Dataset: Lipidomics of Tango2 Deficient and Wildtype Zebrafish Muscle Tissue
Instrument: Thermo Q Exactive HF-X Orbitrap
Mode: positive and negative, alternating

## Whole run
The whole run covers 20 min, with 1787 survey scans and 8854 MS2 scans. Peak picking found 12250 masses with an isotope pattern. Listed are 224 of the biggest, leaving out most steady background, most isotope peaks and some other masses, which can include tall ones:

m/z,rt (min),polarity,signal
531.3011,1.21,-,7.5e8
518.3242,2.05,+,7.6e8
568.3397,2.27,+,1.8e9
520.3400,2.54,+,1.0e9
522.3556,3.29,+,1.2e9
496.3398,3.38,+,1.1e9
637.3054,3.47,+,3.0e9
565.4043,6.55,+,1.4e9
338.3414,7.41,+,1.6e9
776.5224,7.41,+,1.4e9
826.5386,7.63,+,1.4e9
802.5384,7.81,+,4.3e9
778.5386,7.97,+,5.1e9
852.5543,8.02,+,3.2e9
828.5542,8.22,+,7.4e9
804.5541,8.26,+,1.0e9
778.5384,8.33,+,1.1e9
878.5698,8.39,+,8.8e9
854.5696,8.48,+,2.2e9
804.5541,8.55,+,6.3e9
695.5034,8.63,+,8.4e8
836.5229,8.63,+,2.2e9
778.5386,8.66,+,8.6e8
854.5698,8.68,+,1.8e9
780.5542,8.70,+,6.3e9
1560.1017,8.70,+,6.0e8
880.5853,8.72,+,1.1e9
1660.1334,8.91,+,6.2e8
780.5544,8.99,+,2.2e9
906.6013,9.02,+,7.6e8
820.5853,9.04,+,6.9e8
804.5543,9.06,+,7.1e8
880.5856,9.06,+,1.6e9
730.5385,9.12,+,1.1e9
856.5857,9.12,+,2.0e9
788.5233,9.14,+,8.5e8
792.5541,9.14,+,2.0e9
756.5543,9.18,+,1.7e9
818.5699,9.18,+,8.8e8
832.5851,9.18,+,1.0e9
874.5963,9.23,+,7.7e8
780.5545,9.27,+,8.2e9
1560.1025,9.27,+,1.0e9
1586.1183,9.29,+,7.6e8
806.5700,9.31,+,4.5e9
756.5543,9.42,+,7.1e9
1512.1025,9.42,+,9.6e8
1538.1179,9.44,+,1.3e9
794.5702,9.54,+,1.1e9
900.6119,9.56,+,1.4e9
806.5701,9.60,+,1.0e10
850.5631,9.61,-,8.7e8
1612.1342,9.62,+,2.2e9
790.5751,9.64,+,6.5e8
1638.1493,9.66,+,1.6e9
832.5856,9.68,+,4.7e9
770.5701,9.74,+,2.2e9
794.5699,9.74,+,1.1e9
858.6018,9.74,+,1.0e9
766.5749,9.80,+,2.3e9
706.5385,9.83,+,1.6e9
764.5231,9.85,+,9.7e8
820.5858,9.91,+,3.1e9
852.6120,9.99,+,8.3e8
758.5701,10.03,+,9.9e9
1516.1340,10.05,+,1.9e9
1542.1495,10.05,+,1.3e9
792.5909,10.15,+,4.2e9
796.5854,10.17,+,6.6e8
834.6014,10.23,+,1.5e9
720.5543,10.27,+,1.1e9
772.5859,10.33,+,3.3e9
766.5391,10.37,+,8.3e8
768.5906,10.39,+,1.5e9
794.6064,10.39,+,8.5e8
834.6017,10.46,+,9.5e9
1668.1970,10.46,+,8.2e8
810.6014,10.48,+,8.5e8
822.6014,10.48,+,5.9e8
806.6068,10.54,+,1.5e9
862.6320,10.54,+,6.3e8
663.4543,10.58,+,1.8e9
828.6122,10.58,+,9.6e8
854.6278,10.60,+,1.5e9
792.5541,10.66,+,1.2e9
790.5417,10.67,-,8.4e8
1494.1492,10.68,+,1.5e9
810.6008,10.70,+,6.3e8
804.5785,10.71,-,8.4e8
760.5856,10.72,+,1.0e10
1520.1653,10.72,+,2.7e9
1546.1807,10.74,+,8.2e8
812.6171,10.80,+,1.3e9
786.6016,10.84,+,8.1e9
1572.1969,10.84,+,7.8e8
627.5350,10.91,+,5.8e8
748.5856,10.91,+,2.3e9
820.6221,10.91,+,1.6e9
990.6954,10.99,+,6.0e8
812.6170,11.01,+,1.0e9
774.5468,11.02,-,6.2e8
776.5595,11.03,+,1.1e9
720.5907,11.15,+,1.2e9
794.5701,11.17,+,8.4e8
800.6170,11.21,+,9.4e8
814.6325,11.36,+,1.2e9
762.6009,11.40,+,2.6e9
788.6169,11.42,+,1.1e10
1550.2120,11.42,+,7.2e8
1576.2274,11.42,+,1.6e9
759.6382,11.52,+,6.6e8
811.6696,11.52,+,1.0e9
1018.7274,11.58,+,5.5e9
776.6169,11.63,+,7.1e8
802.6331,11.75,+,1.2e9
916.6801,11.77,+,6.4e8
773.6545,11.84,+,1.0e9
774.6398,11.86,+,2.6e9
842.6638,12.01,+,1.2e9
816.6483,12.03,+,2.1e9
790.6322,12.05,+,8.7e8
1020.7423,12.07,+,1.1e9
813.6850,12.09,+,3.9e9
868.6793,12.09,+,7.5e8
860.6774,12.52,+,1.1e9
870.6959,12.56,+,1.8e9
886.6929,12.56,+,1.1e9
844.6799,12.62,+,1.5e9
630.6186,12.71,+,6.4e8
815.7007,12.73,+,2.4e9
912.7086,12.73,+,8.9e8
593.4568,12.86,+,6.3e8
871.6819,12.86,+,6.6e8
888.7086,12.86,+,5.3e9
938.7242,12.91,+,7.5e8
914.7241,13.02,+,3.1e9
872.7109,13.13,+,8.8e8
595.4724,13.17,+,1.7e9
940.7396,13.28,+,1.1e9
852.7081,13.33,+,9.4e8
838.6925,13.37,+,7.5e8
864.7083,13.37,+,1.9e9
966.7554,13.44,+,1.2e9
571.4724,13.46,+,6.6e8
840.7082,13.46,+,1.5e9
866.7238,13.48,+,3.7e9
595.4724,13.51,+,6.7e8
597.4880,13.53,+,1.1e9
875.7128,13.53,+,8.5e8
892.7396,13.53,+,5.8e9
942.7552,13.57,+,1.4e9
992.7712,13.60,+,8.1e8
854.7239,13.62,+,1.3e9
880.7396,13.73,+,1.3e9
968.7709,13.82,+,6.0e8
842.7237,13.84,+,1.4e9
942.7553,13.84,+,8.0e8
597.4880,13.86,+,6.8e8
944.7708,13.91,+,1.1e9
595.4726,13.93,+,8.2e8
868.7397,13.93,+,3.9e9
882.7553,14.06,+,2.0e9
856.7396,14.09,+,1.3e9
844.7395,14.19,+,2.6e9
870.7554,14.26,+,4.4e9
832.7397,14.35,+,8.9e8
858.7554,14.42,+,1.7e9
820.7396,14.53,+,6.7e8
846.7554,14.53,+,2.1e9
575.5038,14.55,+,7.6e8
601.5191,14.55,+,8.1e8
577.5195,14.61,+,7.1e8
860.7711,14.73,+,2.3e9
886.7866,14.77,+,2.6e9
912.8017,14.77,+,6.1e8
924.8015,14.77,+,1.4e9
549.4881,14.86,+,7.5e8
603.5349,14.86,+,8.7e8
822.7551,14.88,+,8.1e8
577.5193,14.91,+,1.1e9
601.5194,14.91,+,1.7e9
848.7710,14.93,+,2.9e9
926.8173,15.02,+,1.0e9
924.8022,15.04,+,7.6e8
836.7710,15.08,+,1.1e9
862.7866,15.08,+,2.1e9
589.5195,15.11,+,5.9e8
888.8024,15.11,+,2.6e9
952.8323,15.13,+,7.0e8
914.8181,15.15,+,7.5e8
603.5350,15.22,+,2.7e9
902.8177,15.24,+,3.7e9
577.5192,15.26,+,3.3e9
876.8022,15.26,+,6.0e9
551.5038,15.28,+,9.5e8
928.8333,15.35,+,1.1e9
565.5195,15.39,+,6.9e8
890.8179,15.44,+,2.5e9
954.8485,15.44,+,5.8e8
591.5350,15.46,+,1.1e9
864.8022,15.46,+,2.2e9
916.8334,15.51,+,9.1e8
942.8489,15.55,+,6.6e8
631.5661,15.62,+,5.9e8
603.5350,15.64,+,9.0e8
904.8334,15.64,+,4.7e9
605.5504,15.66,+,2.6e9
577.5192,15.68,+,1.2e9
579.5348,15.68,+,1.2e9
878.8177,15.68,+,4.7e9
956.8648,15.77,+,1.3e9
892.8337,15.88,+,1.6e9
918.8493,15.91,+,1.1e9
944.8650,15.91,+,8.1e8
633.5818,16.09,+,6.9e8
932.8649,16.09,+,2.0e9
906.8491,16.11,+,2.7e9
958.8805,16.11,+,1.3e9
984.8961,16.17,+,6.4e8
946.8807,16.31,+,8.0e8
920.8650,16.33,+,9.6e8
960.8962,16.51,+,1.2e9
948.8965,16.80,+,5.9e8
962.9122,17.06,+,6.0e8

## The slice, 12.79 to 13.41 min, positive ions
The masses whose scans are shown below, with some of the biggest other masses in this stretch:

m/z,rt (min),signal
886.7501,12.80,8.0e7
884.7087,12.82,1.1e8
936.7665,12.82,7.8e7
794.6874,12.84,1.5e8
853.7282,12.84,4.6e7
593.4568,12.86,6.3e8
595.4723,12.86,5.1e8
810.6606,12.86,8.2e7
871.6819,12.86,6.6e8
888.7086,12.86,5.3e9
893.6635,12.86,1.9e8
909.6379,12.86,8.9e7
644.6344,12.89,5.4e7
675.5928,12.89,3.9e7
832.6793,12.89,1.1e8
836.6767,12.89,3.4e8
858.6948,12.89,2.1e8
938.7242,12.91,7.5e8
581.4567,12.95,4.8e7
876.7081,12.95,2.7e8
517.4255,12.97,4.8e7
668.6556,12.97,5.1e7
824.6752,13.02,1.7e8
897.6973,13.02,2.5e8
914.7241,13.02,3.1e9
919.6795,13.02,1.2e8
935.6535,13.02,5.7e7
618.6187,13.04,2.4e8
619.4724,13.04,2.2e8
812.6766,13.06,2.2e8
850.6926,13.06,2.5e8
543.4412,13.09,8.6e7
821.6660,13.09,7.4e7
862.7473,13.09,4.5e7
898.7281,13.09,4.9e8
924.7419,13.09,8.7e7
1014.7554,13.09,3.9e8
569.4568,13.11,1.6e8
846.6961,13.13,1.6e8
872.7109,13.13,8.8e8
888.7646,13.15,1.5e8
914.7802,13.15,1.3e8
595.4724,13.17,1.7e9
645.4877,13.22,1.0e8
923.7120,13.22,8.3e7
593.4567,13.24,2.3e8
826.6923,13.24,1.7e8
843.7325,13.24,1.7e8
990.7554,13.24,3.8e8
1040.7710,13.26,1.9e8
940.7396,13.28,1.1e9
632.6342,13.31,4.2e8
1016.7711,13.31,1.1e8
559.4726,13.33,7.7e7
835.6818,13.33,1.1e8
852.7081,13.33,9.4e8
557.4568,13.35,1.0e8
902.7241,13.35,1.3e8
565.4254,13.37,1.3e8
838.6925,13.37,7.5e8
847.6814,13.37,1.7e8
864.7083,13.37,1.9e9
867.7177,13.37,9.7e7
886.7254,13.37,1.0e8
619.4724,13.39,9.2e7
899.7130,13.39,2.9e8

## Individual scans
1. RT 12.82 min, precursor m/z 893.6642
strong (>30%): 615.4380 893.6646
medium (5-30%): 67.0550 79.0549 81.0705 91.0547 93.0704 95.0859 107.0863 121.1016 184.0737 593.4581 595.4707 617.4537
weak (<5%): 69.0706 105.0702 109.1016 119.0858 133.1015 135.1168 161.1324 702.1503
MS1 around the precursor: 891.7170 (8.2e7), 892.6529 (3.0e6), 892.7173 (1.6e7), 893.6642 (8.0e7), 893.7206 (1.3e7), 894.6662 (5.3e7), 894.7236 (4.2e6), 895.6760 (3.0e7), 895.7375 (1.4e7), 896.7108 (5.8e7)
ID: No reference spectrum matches. No formula scored well. Low-mass fragments fit 133.1015 C10H13+, 121.1016 C9H13+, 119.0858 C9H11+, 109.1016 C8H13+, 107.0863 C8H11+, 105.0702 C8H9+, 95.0859 C7H11+, 93.0704 C7H9+, 91.0547 C7H7+, 81.0705 C6H9+, 79.0549 C6H7+, 69.0706 C5H9+, 67.0550 C5H7+. Possible markers: 91.0547 (benzyl or tropylium).

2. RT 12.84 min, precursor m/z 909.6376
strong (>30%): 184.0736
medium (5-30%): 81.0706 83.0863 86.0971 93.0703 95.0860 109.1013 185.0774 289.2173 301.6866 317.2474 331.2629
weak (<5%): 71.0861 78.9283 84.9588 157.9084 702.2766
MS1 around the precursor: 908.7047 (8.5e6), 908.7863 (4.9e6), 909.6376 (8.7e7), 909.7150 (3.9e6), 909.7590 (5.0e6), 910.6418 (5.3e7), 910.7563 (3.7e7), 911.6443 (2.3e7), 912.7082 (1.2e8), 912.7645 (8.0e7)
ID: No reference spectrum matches. No formula scored well. Low-mass fragments fit 109.1013 C8H13+, 95.0860 C7H11+, 93.0703 C7H9+, 86.0971 C5H12N+, 83.0863 C6H11+, 81.0706 C6H9+.

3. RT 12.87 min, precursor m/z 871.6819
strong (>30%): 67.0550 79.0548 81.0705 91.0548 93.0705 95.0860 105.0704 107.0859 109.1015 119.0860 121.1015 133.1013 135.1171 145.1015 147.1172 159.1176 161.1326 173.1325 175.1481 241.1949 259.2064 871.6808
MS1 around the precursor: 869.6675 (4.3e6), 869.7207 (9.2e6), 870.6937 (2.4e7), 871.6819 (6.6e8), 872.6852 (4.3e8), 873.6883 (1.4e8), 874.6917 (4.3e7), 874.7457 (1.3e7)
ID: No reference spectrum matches. No formula scored well. Low-mass fragments fit 161.1326 C12H17+, 159.1176 C12H15+, 147.1172 C11H15+, 145.1015 C11H13+, 135.1171 C10H15+, 133.1013 C10H13+, 121.1015 C9H13+, 119.0860 C9H11+, 109.1015 C8H13+, 107.0859 C8H11+, 105.0704 C8H9+, 95.0860 C7H11+, 93.0705 C7H9+, 91.0548 C7H7+, 81.0705 C6H9+, 79.0548 C6H7+, 67.0550 C5H7+. Possible markers: 91.0548 (benzyl or tropylium).

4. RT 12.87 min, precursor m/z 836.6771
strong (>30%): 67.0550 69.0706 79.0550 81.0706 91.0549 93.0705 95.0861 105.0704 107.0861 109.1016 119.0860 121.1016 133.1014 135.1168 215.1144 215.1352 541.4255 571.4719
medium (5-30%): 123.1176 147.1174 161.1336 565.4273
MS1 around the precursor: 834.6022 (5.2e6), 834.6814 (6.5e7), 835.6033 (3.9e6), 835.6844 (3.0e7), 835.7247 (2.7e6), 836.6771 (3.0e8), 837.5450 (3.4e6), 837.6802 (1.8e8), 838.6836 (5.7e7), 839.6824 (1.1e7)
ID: triacylglycerol; TG 50:8; C53H86O6; [M+NH4]+.
Peak assignments:
565.4273: C37H57O4+
541.4255: C35H57O4+
161.1336: C12H17+
147.1174: C11H15+
135.1168: C10H15+
133.1014: C10H13+
123.1176: C9H15+
121.1016: C9H13+
119.0860: C9H11+
109.1016: C8H13+
107.0861: C8H11+
105.0704: C8H9+
95.0861: C7H11+
93.0705: C7H9+
91.0549: C7H7+
81.0706: C6H9+
79.0550: C6H7+
69.0706: C5H9+
67.0550: C5H7+

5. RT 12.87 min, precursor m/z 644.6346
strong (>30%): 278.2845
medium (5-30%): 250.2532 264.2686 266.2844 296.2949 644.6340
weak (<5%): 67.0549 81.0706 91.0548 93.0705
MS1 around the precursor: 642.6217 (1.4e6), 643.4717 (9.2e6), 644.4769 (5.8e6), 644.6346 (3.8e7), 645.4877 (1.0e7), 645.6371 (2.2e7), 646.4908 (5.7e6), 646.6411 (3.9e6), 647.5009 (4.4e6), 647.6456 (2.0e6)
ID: Composition C43H82NO2+; not identified further. Class: Sphingolipids. A better scan would help confirm this.
Peak assignments:
644.6340: C43H82NO2+ (precursor)
278.2845: C19H36N+
266.2844: C18H36N+
250.2532: C17H32N+
93.0705: C7H9+
81.0706: C6H9+

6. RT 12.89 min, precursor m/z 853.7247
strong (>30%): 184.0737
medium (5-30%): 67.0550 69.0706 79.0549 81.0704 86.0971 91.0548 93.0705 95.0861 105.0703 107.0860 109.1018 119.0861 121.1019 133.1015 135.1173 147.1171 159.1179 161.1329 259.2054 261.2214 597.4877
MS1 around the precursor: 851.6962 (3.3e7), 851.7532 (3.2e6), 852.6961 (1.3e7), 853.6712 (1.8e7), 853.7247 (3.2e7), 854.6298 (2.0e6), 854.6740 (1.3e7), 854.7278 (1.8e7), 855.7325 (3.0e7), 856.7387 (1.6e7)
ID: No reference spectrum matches. No formula scored well. Low-mass fragments fit 161.1329 C12H17+, 159.1179 C12H15+, 147.1171 C11H15+, 135.1173 C10H15+, 133.1015 C10H13+, 121.1019 C9H13+, 119.0861 C9H11+, 109.1018 C8H13+, 107.0860 C8H11+, 105.0703 C8H9+, 95.0861 C7H11+, 93.0705 C7H9+, 91.0548 C7H7+, 86.0971 C5H12N+, 81.0704 C6H9+, 79.0549 C6H7+, 69.0706 C5H9+, 67.0550 C5H7+.

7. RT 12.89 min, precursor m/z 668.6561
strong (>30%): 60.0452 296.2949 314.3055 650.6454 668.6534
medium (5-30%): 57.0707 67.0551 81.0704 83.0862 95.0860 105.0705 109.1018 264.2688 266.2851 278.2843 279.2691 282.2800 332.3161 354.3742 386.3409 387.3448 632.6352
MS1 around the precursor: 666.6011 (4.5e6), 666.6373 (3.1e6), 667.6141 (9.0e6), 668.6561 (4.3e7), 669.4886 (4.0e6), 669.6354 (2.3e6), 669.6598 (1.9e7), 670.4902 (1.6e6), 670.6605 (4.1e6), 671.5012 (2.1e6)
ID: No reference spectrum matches. No formula scored well. Low-mass fragments fit 109.1018 C8H13+, 105.0705 C8H9+, 95.0860 C7H11+, 83.0862 C6H11+, 81.0704 C6H9+, 67.0551 C5H7+, 60.0452 C2H6NO+, 57.0707 C4H9+.

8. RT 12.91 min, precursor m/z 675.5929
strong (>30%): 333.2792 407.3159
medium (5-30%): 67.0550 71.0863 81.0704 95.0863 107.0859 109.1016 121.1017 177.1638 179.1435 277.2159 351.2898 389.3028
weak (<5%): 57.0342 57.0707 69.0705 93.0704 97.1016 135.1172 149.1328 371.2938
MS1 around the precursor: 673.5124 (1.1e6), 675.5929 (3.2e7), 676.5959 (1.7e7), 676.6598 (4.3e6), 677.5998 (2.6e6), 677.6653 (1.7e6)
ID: Ion formula probably C43H79O5+.
Peak assignments:
407.3159: C25H43O4+
351.2898: C22H39O3+
333.2792: C22H37O2+
179.1435: C12H19O+
177.1638: C13H21+
149.1328: C11H17+
135.1172: C10H15+
121.1017: C9H13+
109.1016: C8H13+
107.0859: C8H11+
97.1016: C7H13+
95.0863: C7H11+
93.0704: C7H9+
81.0704: C6H9+
71.0863: C5H11+
69.0705: C5H9+
67.0550: C5H7+
57.0707: C4H9+
57.0342: C3H5O+

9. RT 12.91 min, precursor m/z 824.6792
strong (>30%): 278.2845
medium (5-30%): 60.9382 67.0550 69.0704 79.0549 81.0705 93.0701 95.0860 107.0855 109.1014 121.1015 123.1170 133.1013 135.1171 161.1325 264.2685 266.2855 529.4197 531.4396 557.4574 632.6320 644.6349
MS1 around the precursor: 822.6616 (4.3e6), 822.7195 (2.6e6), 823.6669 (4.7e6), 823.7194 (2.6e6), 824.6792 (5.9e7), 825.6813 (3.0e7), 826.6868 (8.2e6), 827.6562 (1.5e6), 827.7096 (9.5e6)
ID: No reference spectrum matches. No formula scored well. Low-mass fragments fit 135.1171 C10H15+, 133.1013 C10H13+, 123.1170 C9H15+, 121.1015 C9H13+, 109.1014 C8H13+, 107.0855 C8H11+, 95.0860 C7H11+, 93.0701 C7H9+, 81.0705 C6H9+, 79.0549 C6H7+, 69.0704 C5H9+, 67.0550 C5H7+.

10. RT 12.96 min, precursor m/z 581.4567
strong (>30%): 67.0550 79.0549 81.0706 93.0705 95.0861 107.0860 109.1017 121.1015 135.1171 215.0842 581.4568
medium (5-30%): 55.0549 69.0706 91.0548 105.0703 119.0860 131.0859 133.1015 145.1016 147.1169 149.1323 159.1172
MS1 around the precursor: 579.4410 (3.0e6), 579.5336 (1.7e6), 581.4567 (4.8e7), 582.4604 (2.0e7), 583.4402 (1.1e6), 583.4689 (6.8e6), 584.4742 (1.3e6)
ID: Composition C38H61O4+; not identified further. Class: Glycerolipids.
Peak assignments:
581.4568: C38H61O4+ (precursor)
159.1172: C12H15+
149.1323: C11H17+
147.1169: C11H15+
145.1016: C11H13+
135.1171: C10H15+
133.1015: C10H13+
131.0859: C10H11+
121.1015: C9H13+
119.0860: C9H11+
109.1017: C8H13+
107.0860: C8H11+
105.0703: C8H9+
95.0861: C7H11+
93.0705: C7H9+
91.0548: C7H7+
81.0706: C6H9+
79.0549: C6H7+
69.0706: C5H9+
67.0550: C5H7+
55.0549: C4H7+

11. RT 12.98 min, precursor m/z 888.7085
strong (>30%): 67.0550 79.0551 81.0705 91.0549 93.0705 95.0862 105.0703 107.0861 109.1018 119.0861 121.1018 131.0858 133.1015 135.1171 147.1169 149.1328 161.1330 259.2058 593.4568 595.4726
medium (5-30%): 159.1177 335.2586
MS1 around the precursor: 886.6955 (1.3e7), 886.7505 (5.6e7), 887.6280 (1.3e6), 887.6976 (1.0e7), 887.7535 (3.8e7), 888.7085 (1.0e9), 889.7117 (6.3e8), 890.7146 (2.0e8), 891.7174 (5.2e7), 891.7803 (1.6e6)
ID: Lipid: TG 54:10 (C57H90O6, [M+NH4]+). Only the total of carbons and double bonds is known.
Peak assignments:
595.4726: C39H63O4+
335.2586: C21H35O3+
259.2058: C18H27O+
161.1330: C12H17+
159.1177: C12H15+
149.1328: C11H17+
147.1169: C11H15+
135.1171: C10H15+
133.1015: C10H13+
131.0858: C10H11+
121.1018: C9H13+
119.0861: C9H11+
109.1018: C8H13+
107.0861: C8H11+
105.0703: C8H9+
95.0862: C7H11+
93.0705: C7H9+
91.0549: C7H7+
81.0705: C6H9+
79.0551: C6H7+
67.0550: C5H7+

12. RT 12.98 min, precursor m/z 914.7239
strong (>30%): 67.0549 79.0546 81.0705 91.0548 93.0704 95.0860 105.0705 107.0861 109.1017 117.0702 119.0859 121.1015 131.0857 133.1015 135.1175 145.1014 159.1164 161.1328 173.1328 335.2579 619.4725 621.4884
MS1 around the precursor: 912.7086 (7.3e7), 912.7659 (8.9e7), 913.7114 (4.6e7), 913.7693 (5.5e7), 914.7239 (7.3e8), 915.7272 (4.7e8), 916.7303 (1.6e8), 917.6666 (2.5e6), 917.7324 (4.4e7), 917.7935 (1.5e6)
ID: triacylglycerol; TG 56:11; C59H92O6; [M+NH4]+.
Peak assignments:
621.4884: C41H65O4+
619.4725: C41H63O4+
173.1328: C13H17+
161.1328: C12H17+
145.1014: C11H13+
135.1175: C10H15+
133.1015: C10H13+
131.0857: C10H11+
121.1015: C9H13+
119.0859: C9H11+
117.0702: C9H9+
109.1017: C8H13+
107.0861: C8H11+
105.0705: C8H9+
95.0860: C7H11+
93.0704: C7H9+
91.0548: C7H7+
81.0705: C6H9+
79.0546: C6H7+
67.0549: C5H7+

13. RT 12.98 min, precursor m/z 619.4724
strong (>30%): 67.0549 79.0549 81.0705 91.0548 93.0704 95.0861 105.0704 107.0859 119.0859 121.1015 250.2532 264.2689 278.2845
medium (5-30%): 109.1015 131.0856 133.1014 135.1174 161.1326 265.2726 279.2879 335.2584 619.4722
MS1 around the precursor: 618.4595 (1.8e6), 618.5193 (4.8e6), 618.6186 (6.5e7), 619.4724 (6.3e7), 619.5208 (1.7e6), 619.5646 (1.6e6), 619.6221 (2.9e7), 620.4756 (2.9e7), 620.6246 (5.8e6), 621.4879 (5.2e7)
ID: Appears at about the same time as scan 12, whose fragments include this mass, so it may be a piece formed before the scan. From this scan alone: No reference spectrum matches. No formula scored well. Low-mass fragments fit 161.1326 C12H17+, 135.1174 C10H15+, 133.1014 C10H13+, 131.0856 C10H11+, 121.1015 C9H13+, 119.0859 C9H11+, 109.1015 C8H13+, 107.0859 C8H11+, 105.0704 C8H9+, 95.0861 C7H11+, 93.0704 C7H9+, 91.0548 C7H7+, 81.0705 C6H9+, 79.0549 C6H7+, 67.0549 C5H7+. Possible markers: 91.0548 (benzyl or tropylium).

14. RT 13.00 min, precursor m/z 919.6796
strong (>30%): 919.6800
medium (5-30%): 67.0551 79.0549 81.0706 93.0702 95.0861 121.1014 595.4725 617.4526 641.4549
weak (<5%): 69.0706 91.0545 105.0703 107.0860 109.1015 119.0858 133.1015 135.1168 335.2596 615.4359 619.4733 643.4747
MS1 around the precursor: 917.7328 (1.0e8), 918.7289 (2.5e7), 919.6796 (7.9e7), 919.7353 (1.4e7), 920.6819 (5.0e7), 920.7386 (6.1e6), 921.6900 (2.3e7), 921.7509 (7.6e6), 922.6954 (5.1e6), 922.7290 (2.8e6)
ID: Appears at about the same time as scan 12, and the two masses fit one molecule, C59H92O6, as [M+NH4]+ there and [M+Na]+ here. The ion is then C59H92NaO6+.
Peak assignments:
919.6800: C59H92NaO6+ (precursor)
641.4549: C41H62NaO4+
335.2596: C21H35O3+
135.1168: C10H15+
133.1015: C10H13+
121.1014: C9H13+
119.0858: C9H11+
109.1015: C8H13+
107.0860: C8H11+
105.0703: C8H9+
95.0861: C7H11+
93.0702: C7H9+
91.0545: C7H7+
81.0706: C6H9+
79.0549: C6H7+
69.0706: C5H9+
67.0551: C5H7+

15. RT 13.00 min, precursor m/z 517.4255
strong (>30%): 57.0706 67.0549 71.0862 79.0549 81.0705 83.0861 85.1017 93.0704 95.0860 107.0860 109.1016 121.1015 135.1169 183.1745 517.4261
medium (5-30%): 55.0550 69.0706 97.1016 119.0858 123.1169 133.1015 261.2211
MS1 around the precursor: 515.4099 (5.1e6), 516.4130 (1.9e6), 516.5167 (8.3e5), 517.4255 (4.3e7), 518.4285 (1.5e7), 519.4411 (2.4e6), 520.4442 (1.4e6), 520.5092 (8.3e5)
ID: Composition C33H57O4+; not identified further. Class: Glycerolipids.
Peak assignments:
517.4261: C33H57O4+ (precursor)
183.1745: C12H23O+
135.1169: C10H15+
133.1015: C10H13+
123.1169: C9H15+
121.1015: C9H13+
119.0858: C9H11+
109.1016: C8H13+
107.0860: C8H11+
97.1016: C7H13+
95.0860: C7H11+
93.0704: C7H9+
85.1017: C6H13+
83.0861: C6H11+
81.0705: C6H9+
79.0549: C6H7+
71.0862: C5H11+
69.0706: C5H9+
67.0549: C5H7+
57.0706: C4H9+
55.0550: C4H7+

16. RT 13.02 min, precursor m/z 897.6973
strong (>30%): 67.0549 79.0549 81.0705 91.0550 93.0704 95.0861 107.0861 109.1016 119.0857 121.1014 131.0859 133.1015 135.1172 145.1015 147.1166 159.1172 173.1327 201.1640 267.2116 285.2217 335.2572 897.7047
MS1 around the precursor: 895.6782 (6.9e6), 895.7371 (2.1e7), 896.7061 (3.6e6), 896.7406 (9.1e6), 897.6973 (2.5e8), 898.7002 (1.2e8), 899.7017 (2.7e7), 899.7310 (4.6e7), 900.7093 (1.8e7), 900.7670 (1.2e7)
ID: Elutes with scan 12, and together they fit one molecule, C59H92O6, as [M+NH4]+ there and [M+H]+ here. That would make the ion C59H93O6+.
Peak assignments:
897.7047: C59H93O6+ (precursor)
285.2217: C20H29O+
267.2116: C20H27+
201.1640: C15H21+
173.1327: C13H17+
159.1172: C12H15+
147.1166: C11H15+
145.1015: C11H13+
135.1172: C10H15+
133.1015: C10H13+
131.0859: C10H11+
121.1014: C9H13+
119.0857: C9H11+
109.1016: C8H13+
107.0861: C8H11+
95.0861: C7H11+
93.0704: C7H9+
91.0550: C7H7+
81.0705: C6H9+
79.0549: C6H7+
67.0549: C5H7+

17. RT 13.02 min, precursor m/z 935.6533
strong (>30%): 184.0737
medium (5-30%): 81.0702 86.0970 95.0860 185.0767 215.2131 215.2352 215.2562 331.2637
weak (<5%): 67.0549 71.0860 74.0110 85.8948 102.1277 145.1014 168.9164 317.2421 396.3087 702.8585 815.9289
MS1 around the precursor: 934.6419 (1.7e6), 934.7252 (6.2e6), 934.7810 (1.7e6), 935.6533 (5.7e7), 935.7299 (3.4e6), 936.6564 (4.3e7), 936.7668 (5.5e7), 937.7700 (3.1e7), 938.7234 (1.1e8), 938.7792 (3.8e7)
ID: Elutes with scan 12, and together they fit one molecule, C59H92O6, as [M+NH4]+ there and [M+K]+ here. Going by this scan only: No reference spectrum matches. No formula scored well. Low-mass fragments fit 95.0860 C7H11+, 86.0970 C5H12N+, 81.0702 C6H9+.

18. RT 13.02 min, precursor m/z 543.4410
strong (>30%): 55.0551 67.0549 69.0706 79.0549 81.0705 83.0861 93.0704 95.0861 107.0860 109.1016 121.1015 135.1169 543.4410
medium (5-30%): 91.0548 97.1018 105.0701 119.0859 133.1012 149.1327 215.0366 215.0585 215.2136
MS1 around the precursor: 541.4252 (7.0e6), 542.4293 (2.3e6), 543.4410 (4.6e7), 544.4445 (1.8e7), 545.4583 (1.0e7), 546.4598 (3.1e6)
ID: Composition C35H59O4+; not identified further. Class: Glycerolipids.
Peak assignments:
543.4410: C35H59O4+ (precursor)
149.1327: C11H17+
135.1169: C10H15+
133.1012: C10H13+
121.1015: C9H13+
119.0859: C9H11+
109.1016: C8H13+
107.0860: C8H11+
105.0701: C8H9+
97.1018: C7H13+
95.0861: C7H11+
93.0704: C7H9+
91.0548: C7H7+
83.0861: C6H11+
81.0705: C6H9+
79.0549: C6H7+
69.0706: C5H9+
67.0549: C5H7+
55.0551: C4H7+

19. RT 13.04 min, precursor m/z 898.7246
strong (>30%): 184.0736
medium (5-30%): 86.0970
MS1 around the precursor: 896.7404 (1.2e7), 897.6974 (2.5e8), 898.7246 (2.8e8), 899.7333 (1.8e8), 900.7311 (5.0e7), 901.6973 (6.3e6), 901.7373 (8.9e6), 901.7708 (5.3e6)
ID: phosphatidylcholine; PC 44:2; C52H100NO8P; [M+H]+. Only the total of carbons and double bonds is known.
Peak assignments:
184.0736: C5H15NO4P+
86.0970: C5H12N+

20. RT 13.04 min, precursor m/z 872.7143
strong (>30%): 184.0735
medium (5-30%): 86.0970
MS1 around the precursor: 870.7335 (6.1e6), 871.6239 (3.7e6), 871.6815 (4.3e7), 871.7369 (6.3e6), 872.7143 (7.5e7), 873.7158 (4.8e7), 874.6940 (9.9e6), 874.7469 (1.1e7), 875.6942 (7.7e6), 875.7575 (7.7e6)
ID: PC 42:1, C50H98NO8P, [M+H]+; phosphatidylcholine by its class-specific fragments.
Peak assignments:
184.0735: C5H15NO4P+
86.0970: C5H12N+

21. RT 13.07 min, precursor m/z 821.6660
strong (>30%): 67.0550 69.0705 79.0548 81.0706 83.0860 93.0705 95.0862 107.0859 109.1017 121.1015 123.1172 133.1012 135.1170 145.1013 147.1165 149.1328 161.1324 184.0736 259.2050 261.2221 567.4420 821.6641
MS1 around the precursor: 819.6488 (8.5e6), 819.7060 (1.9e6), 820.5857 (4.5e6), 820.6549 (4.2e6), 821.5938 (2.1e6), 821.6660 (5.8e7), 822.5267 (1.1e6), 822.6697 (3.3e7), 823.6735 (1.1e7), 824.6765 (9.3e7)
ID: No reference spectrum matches. No formula scored well. Low-mass fragments fit 149.1328 C11H17+, 145.1013 C11H13+, 135.1170 C10H15+, 123.1172 C9H15+, 121.1015 C9H13+, 109.1017 C8H13+, 107.0859 C8H11+, 95.0862 C7H11+, 93.0705 C7H9+, 83.0860 C6H11+, 81.0706 C6H9+, 79.0548 C6H7+, 69.0705 C5H9+, 67.0550 C5H7+.

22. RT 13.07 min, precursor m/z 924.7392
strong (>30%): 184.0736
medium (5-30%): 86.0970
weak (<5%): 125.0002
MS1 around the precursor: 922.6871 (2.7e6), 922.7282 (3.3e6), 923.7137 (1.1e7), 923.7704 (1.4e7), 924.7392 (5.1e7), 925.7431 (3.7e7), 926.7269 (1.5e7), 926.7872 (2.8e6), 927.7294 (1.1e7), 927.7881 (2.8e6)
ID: [M+H]+ of PC 46:3, C54H102NO8P (rule-based lipid annotation).
Peak assignments:
184.0736: C5H15NO4P+
86.0970: C5H12N+

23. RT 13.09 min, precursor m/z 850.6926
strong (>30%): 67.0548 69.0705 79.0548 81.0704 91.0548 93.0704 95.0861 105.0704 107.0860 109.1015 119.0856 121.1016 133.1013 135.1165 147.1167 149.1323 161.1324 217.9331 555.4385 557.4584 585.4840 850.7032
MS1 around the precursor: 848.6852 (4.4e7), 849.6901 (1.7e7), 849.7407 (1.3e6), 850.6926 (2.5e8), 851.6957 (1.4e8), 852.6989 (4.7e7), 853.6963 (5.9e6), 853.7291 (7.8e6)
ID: Composition C54H92NO6+; not identified further. Class: Glycerolipids.
Peak assignments:
850.7032: C54H92NO6+ (precursor)
557.4584: C36H61O4+
161.1324: C12H17+
149.1323: C11H17+
147.1167: C11H15+
135.1165: C10H15+
133.1013: C10H13+
121.1016: C9H13+
119.0856: C9H11+
109.1015: C8H13+
107.0860: C8H11+
105.0704: C8H9+
95.0861: C7H11+
93.0704: C7H9+
91.0548: C7H7+
81.0704: C6H9+
79.0548: C6H7+
69.0705: C5H9+
67.0548: C5H7+

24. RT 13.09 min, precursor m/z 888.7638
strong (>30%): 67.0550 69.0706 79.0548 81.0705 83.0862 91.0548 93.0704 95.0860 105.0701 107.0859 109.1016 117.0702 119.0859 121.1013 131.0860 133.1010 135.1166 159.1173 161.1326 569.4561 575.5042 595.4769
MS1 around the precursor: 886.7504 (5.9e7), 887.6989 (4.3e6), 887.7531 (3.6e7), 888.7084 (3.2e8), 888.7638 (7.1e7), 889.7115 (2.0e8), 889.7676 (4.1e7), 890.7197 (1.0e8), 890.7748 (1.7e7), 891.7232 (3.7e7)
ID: Ion formula probably C55H102NO7+. The spectrum may be mixed.
Peak assignments:
575.5042: C37H67O4+
161.1326: C12H17+
159.1173: C12H15+
135.1166: C10H15+
133.1010: C10H13+
131.0860: C10H11+
121.1013: C9H13+
119.0859: C9H11+
117.0702: C9H9+
109.1016: C8H13+
107.0859: C8H11+
105.0701: C8H9+
95.0860: C7H11+
93.0704: C7H9+
91.0548: C7H7+
83.0862: C6H11+
81.0705: C6H9+
79.0548: C6H7+
69.0706: C5H9+
67.0550: C5H7+

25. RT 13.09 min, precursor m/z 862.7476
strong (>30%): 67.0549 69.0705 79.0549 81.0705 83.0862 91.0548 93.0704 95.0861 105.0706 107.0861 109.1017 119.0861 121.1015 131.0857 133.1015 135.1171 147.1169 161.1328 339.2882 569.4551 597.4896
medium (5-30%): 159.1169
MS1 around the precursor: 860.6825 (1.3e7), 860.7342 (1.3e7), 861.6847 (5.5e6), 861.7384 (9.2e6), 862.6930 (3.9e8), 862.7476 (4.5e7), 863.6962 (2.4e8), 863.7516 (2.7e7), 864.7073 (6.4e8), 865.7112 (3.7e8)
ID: Ion formula probably C53H100NO7+. The spectrum may be mixed.
Peak assignments:
161.1328: C12H17+
159.1169: C12H15+
147.1169: C11H15+
135.1171: C10H15+
133.1015: C10H13+
131.0857: C10H11+
121.1015: C9H13+
119.0861: C9H11+
109.1017: C8H13+
107.0861: C8H11+
105.0706: C8H9+
95.0861: C7H11+
93.0704: C7H9+
91.0548: C7H7+
83.0862: C6H11+
81.0705: C6H9+
79.0549: C6H7+
69.0705: C5H9+
67.0549: C5H7+

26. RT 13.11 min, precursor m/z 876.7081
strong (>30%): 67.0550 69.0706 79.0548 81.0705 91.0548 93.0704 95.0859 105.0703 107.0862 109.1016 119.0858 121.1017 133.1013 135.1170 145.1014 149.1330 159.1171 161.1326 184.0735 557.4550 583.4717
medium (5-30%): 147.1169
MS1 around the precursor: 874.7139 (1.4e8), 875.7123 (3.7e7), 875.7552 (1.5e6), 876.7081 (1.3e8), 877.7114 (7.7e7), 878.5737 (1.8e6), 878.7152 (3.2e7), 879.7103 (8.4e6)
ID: Best formula C56H90O6 as [M+NH4]+; not identified further.
Peak assignments:
161.1326: C12H17+
159.1171: C12H15+
149.1330: C11H17+
147.1169: C11H15+
145.1014: C11H13+
135.1170: C10H15+
133.1013: C10H13+
121.1017: C9H13+
119.0858: C9H11+
109.1016: C8H13+
107.0862: C8H11+
105.0703: C8H9+
95.0859: C7H11+
93.0704: C7H9+
91.0548: C7H7+
81.0705: C6H9+
79.0548: C6H7+
69.0706: C5H9+
67.0550: C5H7+

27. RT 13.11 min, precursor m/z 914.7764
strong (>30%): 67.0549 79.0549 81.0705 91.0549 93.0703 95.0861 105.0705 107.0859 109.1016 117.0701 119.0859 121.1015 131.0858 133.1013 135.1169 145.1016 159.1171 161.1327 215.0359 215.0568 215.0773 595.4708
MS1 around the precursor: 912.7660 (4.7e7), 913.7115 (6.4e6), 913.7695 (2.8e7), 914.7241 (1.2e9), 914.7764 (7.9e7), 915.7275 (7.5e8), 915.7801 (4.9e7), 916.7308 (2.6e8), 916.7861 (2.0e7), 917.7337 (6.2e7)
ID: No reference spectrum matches. No formula scored well. Low-mass fragments fit 161.1327 C12H17+, 159.1171 C12H15+, 145.1016 C11H13+, 135.1169 C10H15+, 133.1013 C10H13+, 131.0858 C10H11+, 121.1015 C9H13+, 119.0859 C9H11+, 117.0701 C9H9+, 109.1016 C8H13+, 107.0859 C8H11+, 105.0705 C8H9+, 95.0861 C7H11+, 93.0703 C7H9+, 91.0549 C7H7+, 81.0705 C6H9+, 79.0549 C6H7+, 67.0549 C5H7+. Possible markers: 91.0549 (benzyl or tropylium). The spectrum may be mixed.

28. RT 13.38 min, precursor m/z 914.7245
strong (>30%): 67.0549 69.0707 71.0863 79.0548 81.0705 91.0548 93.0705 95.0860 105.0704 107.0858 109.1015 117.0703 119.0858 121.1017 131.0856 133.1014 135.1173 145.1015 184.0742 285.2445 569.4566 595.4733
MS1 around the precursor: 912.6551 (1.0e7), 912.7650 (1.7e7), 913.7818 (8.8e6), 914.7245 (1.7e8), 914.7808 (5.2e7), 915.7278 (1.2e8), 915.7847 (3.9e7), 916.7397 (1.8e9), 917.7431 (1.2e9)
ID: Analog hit: TG 58:12 | [M+NH4]+ | delta -26.0157 | -C2H2. So [M+NH4]+ of C59H92O6. Suggests C2H2 fewer. Treat the relationship as a lead only.
Peak assignments:
595.4733: C39H63O4+
285.2445: C17H33O3+
145.1015: C11H13+
135.1173: C10H15+
133.1014: C10H13+
131.0856: C10H11+
121.1017: C9H13+
119.0858: C9H11+
117.0703: C9H9+
109.1015: C8H13+
107.0858: C8H11+
105.0704: C8H9+
95.0860: C7H11+
93.0705: C7H9+
91.0548: C7H7+
81.0705: C6H9+
79.0548: C6H7+
71.0863: C5H11+
69.0707: C5H9+
67.0549: C5H7+

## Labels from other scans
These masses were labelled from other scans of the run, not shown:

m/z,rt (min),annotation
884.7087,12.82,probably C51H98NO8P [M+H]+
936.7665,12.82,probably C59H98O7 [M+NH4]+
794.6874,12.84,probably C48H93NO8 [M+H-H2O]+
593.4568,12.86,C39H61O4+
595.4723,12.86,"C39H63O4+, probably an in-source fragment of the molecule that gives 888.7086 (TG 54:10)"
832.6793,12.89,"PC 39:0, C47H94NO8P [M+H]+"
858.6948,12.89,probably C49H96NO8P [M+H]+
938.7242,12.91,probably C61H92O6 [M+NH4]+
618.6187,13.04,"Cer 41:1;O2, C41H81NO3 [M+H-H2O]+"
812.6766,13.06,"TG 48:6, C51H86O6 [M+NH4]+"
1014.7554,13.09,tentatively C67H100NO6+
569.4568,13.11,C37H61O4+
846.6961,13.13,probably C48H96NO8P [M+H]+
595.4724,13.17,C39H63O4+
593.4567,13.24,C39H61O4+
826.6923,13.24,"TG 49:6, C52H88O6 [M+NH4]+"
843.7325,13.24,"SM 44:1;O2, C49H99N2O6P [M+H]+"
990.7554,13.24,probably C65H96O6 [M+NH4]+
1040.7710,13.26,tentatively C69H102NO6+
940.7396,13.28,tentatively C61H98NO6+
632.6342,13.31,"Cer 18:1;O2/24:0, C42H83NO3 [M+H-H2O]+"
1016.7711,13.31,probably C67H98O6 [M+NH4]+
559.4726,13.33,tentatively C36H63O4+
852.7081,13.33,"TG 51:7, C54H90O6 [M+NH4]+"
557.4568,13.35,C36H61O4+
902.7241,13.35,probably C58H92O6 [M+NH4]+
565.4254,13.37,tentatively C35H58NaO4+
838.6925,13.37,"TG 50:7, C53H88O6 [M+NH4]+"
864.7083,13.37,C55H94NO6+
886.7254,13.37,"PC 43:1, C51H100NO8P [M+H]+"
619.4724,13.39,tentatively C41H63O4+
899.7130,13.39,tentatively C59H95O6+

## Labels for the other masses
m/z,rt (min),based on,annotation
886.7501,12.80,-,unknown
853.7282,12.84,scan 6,unknown
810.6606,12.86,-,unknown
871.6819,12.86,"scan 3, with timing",probably [M+H]+ of the molecule that gives 888.7086 (TG 54:10)
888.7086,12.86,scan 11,"TG 54:10, C57H90O6 [M+NH4]+"
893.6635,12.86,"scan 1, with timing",probably [M+Na]+ of the molecule that gives 888.7086 (TG 54:10)
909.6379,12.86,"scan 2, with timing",probably [M+K]+ of the molecule that gives 888.7086 (TG 54:10)
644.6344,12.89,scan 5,probably C43H82NO2+
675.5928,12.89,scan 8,tentatively C43H79O5+
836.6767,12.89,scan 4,"TG 50:8, C53H86O6 [M+NH4]+"
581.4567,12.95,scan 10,C38H61O4+
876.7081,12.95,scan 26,probably C56H90O6 [M+NH4]+
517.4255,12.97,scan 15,C33H57O4+
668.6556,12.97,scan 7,unknown
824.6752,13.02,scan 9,unknown
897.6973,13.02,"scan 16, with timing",probably [M+H]+ of the molecule that gives 914.7241 (TG 56:11)
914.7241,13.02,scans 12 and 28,"TG 56:11, C59H92O6 [M+NH4]+"
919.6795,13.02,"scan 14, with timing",probably [M+Na]+ of the molecule that gives 914.7241 (TG 56:11)
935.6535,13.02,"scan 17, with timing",probably [M+K]+ of the molecule that gives 914.7241 (TG 56:11)
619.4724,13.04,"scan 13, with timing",probably an in-source fragment of the molecule that gives 914.7241 (TG 56:11)
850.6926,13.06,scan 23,C54H92NO6+
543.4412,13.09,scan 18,C35H59O4+
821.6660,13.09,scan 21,unknown
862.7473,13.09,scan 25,tentatively C53H100NO7+ (the spectrum may be mixed)
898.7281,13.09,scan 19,"PC 44:2, C52H100NO8P [M+H]+"
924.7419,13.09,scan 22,"PC 46:3, C54H102NO8P [M+H]+"
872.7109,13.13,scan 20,"PC 42:1, C50H98NO8P [M+H]+"
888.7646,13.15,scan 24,tentatively C55H102NO7+ (the spectrum may be mixed)
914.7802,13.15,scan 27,unknown
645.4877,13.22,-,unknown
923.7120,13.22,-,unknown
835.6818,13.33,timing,probably [M+H]+ of the molecule that gives 852.7081 (TG 51:7)
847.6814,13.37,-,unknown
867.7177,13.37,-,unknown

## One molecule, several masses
- At 12.86 min, 5 masses probably come from one molecule, TG 54:10 (C57H90O6): 888.7086 [M+NH4]+, 871.6819 [M+H]+, 893.6635 [M+Na]+, 909.6379 [M+K]+ and 595.4723 fragment.
- At 13.02 min, 5 masses probably come from one molecule, TG 56:11 (C59H92O6): 914.7241 [M+NH4]+, 897.6973 [M+H]+, 919.6795 [M+Na]+, 935.6535 [M+K]+ and 619.4724 fragment.
- At 13.33 min, 2 masses probably come from one molecule, TG 51:7 (C54H90O6): 852.7081 [M+NH4]+ and 835.6818 [M+H]+.